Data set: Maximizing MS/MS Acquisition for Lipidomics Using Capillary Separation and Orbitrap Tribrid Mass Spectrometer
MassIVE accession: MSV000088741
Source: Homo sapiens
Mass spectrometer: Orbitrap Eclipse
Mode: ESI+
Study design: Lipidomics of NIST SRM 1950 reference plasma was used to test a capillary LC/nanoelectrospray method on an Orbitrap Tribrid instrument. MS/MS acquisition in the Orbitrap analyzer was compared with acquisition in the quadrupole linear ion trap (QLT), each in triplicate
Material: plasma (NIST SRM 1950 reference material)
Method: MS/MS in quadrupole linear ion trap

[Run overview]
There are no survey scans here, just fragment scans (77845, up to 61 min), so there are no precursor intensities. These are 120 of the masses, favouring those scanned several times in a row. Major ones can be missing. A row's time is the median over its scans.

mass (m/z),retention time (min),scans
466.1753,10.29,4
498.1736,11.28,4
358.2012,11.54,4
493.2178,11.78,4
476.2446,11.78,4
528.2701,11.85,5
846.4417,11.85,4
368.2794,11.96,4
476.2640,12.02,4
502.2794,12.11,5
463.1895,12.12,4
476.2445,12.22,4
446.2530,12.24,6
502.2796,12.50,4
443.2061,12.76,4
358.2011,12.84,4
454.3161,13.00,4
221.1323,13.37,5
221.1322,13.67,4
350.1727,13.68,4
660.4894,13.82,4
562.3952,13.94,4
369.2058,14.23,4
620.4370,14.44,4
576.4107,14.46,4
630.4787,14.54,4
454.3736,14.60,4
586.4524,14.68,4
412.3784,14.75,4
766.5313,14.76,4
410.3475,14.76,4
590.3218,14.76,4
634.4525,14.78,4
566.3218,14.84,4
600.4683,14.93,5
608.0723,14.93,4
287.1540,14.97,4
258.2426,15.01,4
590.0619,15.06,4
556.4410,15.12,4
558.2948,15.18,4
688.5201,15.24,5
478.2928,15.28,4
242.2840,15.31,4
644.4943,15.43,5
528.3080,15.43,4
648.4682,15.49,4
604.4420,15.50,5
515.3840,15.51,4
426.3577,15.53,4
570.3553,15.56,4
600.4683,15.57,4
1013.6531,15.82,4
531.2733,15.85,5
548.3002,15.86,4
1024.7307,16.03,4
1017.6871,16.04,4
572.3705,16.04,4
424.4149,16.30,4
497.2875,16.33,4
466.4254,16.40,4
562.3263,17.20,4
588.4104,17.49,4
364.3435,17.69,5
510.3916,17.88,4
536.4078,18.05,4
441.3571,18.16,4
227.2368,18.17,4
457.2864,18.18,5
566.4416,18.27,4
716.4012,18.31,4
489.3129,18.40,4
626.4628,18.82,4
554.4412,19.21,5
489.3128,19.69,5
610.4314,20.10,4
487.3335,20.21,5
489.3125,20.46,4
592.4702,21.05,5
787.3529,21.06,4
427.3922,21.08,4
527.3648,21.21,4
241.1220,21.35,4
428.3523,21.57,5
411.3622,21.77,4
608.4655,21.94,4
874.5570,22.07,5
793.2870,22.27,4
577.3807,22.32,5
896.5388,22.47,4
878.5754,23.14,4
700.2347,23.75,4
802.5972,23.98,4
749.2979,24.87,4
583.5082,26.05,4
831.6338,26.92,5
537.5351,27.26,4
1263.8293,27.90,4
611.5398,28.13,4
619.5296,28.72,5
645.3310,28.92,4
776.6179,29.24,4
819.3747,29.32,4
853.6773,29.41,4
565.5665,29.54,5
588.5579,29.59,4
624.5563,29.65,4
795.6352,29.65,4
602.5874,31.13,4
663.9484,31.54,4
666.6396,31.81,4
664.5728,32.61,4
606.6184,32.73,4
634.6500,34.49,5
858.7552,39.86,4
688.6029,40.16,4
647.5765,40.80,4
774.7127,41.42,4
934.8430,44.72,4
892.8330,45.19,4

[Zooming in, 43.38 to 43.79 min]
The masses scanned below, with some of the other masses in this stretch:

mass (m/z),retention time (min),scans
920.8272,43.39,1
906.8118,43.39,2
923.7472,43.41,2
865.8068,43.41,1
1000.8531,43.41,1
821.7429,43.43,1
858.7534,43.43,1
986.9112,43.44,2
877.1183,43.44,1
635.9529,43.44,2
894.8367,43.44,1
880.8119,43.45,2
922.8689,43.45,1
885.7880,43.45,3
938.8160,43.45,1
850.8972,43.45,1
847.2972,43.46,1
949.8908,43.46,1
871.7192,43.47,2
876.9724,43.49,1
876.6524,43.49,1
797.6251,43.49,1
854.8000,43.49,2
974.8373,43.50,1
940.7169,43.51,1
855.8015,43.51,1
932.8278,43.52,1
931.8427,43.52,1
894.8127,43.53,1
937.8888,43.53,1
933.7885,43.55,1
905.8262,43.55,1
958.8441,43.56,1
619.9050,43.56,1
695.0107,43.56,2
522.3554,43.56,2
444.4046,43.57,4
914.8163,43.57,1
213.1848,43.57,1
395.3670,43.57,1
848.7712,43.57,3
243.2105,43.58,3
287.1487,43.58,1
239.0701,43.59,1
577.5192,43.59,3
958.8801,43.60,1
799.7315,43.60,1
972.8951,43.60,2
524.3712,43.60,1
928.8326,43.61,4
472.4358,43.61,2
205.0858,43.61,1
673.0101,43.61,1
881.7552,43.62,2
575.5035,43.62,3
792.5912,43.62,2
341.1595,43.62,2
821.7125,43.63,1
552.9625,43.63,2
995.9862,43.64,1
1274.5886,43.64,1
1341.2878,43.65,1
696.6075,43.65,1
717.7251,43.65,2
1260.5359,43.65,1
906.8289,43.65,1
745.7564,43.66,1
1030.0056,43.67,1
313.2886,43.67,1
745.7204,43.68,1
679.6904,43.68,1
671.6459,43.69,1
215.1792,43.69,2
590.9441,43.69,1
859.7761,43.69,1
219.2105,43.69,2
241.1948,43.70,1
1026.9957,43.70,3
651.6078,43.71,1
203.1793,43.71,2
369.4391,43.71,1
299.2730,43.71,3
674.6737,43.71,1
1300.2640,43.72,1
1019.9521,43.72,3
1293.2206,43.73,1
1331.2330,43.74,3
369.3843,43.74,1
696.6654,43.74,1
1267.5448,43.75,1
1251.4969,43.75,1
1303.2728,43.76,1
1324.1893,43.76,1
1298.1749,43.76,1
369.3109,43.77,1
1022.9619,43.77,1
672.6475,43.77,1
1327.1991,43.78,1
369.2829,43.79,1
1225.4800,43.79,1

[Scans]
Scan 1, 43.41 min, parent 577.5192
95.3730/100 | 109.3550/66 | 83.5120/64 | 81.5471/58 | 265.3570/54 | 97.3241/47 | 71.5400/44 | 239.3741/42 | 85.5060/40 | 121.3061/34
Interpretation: Composition C37H69O4+; not identified further. This scan alone may not settle the call. Some main peaks are unassigned, so the spectrum may be mixed.

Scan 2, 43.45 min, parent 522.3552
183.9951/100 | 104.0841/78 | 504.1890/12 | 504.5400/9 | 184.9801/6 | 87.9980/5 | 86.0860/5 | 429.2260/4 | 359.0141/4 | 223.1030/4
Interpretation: Tentative composition C26H53NO7P+.

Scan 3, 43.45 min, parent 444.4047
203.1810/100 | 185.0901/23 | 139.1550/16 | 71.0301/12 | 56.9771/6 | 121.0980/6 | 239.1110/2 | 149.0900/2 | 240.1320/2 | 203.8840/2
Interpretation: Composition C26H54NO4+; not identified further. This scan alone may not settle the call.

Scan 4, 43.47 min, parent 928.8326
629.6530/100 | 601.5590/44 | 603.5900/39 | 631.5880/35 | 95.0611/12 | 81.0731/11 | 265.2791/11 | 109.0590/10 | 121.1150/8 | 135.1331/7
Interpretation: Tentative composition C59H110NO6+.

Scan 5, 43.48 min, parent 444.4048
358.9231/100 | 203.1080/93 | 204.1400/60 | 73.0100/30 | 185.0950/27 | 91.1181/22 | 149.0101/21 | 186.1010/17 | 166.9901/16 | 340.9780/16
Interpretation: Tentative composition C26H54NO4+.

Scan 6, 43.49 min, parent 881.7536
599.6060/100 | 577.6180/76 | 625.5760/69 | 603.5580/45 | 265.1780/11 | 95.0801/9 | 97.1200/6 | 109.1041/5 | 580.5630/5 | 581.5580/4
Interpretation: Tentative composition C55H102NaO6+. This scan alone may not settle the call.

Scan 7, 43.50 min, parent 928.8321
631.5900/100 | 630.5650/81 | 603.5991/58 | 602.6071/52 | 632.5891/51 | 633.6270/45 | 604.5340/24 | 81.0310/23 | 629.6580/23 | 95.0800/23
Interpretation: Composition C59H110NO6+; not identified further.

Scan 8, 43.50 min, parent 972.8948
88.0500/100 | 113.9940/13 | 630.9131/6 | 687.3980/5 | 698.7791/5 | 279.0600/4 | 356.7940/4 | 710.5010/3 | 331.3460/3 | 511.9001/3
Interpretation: Tentative composition C62H118NO6+. Some main peaks are unassigned, so the spectrum may be mixed.

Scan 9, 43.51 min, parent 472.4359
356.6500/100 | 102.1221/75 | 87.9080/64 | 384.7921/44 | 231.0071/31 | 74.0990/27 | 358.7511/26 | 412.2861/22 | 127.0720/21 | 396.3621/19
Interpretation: Tentative composition C28H58NO4+. Some main peaks are unassigned, so the spectrum may be mixed.

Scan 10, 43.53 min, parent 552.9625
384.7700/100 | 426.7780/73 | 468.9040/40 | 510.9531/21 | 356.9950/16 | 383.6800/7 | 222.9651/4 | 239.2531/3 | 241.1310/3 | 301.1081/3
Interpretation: Likely inorganic or metal-containing ion.

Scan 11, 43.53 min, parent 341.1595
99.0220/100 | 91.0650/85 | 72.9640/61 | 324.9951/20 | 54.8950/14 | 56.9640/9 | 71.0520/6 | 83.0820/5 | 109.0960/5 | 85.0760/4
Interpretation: Tentative composition C17H25O7+. Another ion of the same compound would help confirm this. Some main peaks are unassigned, so the spectrum may be mixed.

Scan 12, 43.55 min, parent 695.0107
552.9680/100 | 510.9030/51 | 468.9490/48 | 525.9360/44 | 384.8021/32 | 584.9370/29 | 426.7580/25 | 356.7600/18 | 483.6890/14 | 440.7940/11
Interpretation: Likely inorganic or metal-containing ion.

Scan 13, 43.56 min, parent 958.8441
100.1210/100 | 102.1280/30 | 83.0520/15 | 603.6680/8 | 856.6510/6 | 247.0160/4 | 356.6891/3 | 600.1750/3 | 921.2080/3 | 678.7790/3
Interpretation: Tentative composition C60H112NO7+. Another ion of the same compound would help confirm this. Some main peaks are unassigned, so the spectrum may be mixed.

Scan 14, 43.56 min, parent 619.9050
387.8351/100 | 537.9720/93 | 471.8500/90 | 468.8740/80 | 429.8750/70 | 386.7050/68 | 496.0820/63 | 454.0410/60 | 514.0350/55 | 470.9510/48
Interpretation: Likely inorganic or metal-containing ion.

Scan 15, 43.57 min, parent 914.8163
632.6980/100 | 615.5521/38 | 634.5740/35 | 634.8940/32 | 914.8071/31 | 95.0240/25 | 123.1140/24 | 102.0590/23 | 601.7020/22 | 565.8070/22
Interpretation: Tentative composition C58H108NO6+.

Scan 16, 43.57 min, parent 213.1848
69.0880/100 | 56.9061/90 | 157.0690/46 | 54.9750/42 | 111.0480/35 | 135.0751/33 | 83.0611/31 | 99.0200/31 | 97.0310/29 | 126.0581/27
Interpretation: Tentative composition C13H25O2+. Some main peaks are unassigned, so the spectrum may be mixed.

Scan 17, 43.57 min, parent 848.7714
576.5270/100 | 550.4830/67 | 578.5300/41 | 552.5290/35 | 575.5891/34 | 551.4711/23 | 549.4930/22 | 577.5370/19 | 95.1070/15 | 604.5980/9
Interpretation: Tentative composition C53H102NO6+.

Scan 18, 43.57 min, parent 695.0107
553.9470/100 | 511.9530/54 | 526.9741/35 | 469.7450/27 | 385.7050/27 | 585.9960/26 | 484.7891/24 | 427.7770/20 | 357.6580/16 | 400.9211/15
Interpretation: Likely inorganic or metal-containing ion.

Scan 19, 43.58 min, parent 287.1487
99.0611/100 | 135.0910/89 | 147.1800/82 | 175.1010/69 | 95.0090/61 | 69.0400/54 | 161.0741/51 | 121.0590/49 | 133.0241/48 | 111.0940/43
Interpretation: Unknown.

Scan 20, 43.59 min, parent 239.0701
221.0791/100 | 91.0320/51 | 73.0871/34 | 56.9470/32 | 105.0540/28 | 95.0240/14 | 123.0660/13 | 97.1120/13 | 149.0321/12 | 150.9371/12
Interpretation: No confident match or formula.

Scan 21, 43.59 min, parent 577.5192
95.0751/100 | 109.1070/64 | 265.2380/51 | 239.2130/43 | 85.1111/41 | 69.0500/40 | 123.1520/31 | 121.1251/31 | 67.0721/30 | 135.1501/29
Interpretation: Composition C37H69O4+; not identified further. This scan alone may not settle the call.

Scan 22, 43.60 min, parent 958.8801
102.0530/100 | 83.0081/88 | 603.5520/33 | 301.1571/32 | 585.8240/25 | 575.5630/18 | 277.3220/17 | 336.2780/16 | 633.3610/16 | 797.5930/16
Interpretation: Tentative composition C61H116NO6+.

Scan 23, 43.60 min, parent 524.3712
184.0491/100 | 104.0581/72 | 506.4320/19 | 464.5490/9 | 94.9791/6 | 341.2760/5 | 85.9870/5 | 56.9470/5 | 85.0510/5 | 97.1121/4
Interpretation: Tentative composition C26H55NO7P+. This scan alone may not settle the call.

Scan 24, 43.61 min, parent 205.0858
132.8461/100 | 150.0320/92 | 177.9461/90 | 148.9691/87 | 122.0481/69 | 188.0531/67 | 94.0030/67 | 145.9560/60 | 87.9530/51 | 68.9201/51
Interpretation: Unknown.

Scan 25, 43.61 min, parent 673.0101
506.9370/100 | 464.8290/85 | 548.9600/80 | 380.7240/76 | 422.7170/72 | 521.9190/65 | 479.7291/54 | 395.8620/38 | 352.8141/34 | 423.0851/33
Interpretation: Likely inorganic or metal-containing ion.

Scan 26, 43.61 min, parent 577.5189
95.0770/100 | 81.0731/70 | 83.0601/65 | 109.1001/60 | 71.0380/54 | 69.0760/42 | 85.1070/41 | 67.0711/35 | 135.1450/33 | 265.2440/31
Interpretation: Composition C37H69O4+; not identified further. This scan alone may not settle the call. Some main peaks are unassigned, so the spectrum may be mixed.

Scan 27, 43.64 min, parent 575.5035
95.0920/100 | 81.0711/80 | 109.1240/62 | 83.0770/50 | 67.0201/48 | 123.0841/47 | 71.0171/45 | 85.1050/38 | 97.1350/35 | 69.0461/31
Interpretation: Tentative composition C37H67O4+. Some main peaks are unassigned, so the spectrum may be mixed.

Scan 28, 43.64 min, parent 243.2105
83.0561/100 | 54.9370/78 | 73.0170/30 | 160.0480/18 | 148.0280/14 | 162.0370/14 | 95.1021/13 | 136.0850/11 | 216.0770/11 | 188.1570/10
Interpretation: Tentative composition C18H27+. This scan alone may not settle the call. Some main peaks are unassigned, so the spectrum may be mixed.

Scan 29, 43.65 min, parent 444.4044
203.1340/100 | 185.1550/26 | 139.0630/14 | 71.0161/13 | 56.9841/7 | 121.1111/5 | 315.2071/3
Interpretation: Composition C26H54NO4+; not identified further. This scan alone may not settle the call. Some main peaks are unassigned, so the spectrum may be mixed.

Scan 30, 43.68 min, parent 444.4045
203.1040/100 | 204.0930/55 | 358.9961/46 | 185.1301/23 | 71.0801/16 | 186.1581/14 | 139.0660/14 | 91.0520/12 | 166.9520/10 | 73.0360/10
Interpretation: Tentative composition C26H54NO4+. Some main peaks are unassigned, so the spectrum may be mixed.

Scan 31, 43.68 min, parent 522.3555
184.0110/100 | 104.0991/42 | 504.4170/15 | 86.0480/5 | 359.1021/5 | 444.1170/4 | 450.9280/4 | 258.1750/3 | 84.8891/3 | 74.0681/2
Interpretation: Tentative composition C26H53NO7P+. This scan alone may not settle the call. Some main peaks are unassigned, so the spectrum may be mixed.

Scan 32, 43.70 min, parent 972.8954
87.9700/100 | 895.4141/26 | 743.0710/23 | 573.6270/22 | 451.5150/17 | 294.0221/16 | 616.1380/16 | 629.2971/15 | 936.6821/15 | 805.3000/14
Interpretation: Tentative composition C62H118NO6+. Some main peaks are unassigned, so the spectrum may be mixed.

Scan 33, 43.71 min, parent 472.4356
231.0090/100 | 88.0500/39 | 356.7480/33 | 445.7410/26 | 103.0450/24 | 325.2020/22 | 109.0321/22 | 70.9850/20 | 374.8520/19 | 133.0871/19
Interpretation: Tentative composition C28H58NO4+. This scan alone may not settle the call. Some main peaks are unassigned, so the spectrum may be mixed.

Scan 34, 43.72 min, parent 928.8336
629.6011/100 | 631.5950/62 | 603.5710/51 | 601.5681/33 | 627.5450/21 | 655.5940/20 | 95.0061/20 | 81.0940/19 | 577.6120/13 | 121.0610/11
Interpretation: Tentative composition C59H110NO6+.

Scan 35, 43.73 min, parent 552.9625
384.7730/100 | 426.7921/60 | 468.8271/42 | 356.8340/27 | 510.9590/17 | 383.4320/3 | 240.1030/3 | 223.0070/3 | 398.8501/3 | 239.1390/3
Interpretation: Likely inorganic or metal-containing ion.

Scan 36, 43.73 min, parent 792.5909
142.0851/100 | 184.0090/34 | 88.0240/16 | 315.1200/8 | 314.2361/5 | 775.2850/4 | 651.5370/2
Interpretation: Likely the lipid PC O-38:6 (C46H82NO7P, [M+H]+).

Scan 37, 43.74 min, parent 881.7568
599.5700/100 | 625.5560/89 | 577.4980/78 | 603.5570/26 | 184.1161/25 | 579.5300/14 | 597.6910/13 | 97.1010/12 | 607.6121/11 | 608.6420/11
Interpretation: Ion C55H102NaO6+, likely [M+Na]+ of C55H102O6; structure open. Class: Glycerolipids. This scan alone may not settle the call.

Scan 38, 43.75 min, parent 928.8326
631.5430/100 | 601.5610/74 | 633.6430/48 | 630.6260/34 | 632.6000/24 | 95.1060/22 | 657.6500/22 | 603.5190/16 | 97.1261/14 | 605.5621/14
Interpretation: Tentative composition C59H110NO6+.

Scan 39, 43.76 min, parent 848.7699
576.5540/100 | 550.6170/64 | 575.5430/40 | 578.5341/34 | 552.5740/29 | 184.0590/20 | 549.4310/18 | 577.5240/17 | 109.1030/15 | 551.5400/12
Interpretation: Tentative composition C53H102NO6+.

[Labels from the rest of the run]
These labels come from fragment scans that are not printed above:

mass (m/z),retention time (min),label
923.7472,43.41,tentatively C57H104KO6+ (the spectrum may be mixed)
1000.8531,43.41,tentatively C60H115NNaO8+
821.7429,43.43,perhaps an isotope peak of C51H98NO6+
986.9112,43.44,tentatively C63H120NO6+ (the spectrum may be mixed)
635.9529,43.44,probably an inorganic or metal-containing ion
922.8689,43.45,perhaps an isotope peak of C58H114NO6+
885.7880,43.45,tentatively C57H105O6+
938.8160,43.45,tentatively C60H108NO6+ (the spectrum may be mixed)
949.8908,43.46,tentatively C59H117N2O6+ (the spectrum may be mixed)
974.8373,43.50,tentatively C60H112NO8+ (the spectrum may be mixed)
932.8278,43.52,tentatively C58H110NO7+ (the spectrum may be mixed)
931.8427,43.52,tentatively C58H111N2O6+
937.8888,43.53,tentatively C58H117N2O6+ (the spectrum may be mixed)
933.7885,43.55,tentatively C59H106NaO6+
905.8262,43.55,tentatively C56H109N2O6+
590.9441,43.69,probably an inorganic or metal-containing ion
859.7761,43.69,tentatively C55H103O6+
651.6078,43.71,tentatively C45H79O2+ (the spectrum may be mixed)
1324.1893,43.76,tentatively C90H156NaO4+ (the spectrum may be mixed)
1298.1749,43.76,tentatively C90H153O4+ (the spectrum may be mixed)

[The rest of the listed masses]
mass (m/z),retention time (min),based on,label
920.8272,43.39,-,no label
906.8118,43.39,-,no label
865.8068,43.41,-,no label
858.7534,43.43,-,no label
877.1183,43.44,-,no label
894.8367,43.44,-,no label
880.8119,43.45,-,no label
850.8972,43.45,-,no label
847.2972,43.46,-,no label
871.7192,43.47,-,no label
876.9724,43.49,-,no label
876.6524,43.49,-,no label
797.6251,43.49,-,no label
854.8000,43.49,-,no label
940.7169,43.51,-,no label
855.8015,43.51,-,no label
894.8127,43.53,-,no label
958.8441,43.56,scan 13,tentatively C60H112NO7+ (the spectrum may be mixed)
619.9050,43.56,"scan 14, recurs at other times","probably an inorganic or metal-containing ion (perhaps background, or a peak's tail)"
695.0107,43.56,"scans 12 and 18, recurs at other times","probably an inorganic or metal-containing ion (perhaps background, or a peak's tail)"
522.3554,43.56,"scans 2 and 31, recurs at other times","tentatively C26H53NO7P+ (perhaps background, or a peak's tail)"
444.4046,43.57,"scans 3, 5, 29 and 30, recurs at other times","probably C26H54NO4+ (perhaps background, or a peak's tail)"
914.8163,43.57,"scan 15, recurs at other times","tentatively C58H108NO6+ (perhaps background, or a peak's tail)"
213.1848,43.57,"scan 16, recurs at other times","tentatively C13H25O2+ (the spectrum may be mixed) (perhaps background, or a peak's tail)"
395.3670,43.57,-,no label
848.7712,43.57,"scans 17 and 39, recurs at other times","tentatively C53H102NO6+ (perhaps background, or a peak's tail)"
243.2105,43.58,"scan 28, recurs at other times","tentatively C18H27+ (the spectrum may be mixed) (perhaps background, or a peak's tail)"
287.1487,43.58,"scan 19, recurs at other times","no label (perhaps background, or a peak's tail)"
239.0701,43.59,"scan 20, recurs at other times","no label (perhaps background, or a peak's tail)"
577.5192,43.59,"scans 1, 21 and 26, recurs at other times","probably C37H69O4+ (the spectrum may be mixed) (perhaps background, or a peak's tail)"
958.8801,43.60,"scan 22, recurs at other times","tentatively C61H116NO6+ (perhaps background, or a peak's tail)"
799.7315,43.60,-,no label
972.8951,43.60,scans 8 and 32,tentatively C62H118NO6+ (the spectrum may be mixed)
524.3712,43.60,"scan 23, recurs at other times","tentatively C26H55NO7P+ (perhaps background, or a peak's tail)"
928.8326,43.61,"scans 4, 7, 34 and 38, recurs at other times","tentatively C59H110NO6+ (perhaps background, or a peak's tail)"
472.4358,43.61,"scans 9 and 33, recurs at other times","tentatively C28H58NO4+ (the spectrum may be mixed) (perhaps background, or a peak's tail)"
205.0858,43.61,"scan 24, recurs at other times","no label (perhaps background, or a peak's tail)"
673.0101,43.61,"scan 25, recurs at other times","probably an inorganic or metal-containing ion (perhaps background, or a peak's tail)"
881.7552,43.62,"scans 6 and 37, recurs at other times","probably C55H102O6 [M+Na]+ (perhaps background, or a peak's tail)"
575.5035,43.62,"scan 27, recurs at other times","tentatively C37H67O4+ (the spectrum may be mixed) (perhaps background, or a peak's tail)"
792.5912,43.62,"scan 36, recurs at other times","likely PC O-38:6, C46H82NO7P [M+H]+ (perhaps background, or a peak's tail)"
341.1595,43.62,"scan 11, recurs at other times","tentatively C17H25O7+ (the spectrum may be mixed) (perhaps background, or a peak's tail)"
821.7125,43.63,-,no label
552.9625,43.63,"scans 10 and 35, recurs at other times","probably an inorganic or metal-containing ion (perhaps background, or a peak's tail)"
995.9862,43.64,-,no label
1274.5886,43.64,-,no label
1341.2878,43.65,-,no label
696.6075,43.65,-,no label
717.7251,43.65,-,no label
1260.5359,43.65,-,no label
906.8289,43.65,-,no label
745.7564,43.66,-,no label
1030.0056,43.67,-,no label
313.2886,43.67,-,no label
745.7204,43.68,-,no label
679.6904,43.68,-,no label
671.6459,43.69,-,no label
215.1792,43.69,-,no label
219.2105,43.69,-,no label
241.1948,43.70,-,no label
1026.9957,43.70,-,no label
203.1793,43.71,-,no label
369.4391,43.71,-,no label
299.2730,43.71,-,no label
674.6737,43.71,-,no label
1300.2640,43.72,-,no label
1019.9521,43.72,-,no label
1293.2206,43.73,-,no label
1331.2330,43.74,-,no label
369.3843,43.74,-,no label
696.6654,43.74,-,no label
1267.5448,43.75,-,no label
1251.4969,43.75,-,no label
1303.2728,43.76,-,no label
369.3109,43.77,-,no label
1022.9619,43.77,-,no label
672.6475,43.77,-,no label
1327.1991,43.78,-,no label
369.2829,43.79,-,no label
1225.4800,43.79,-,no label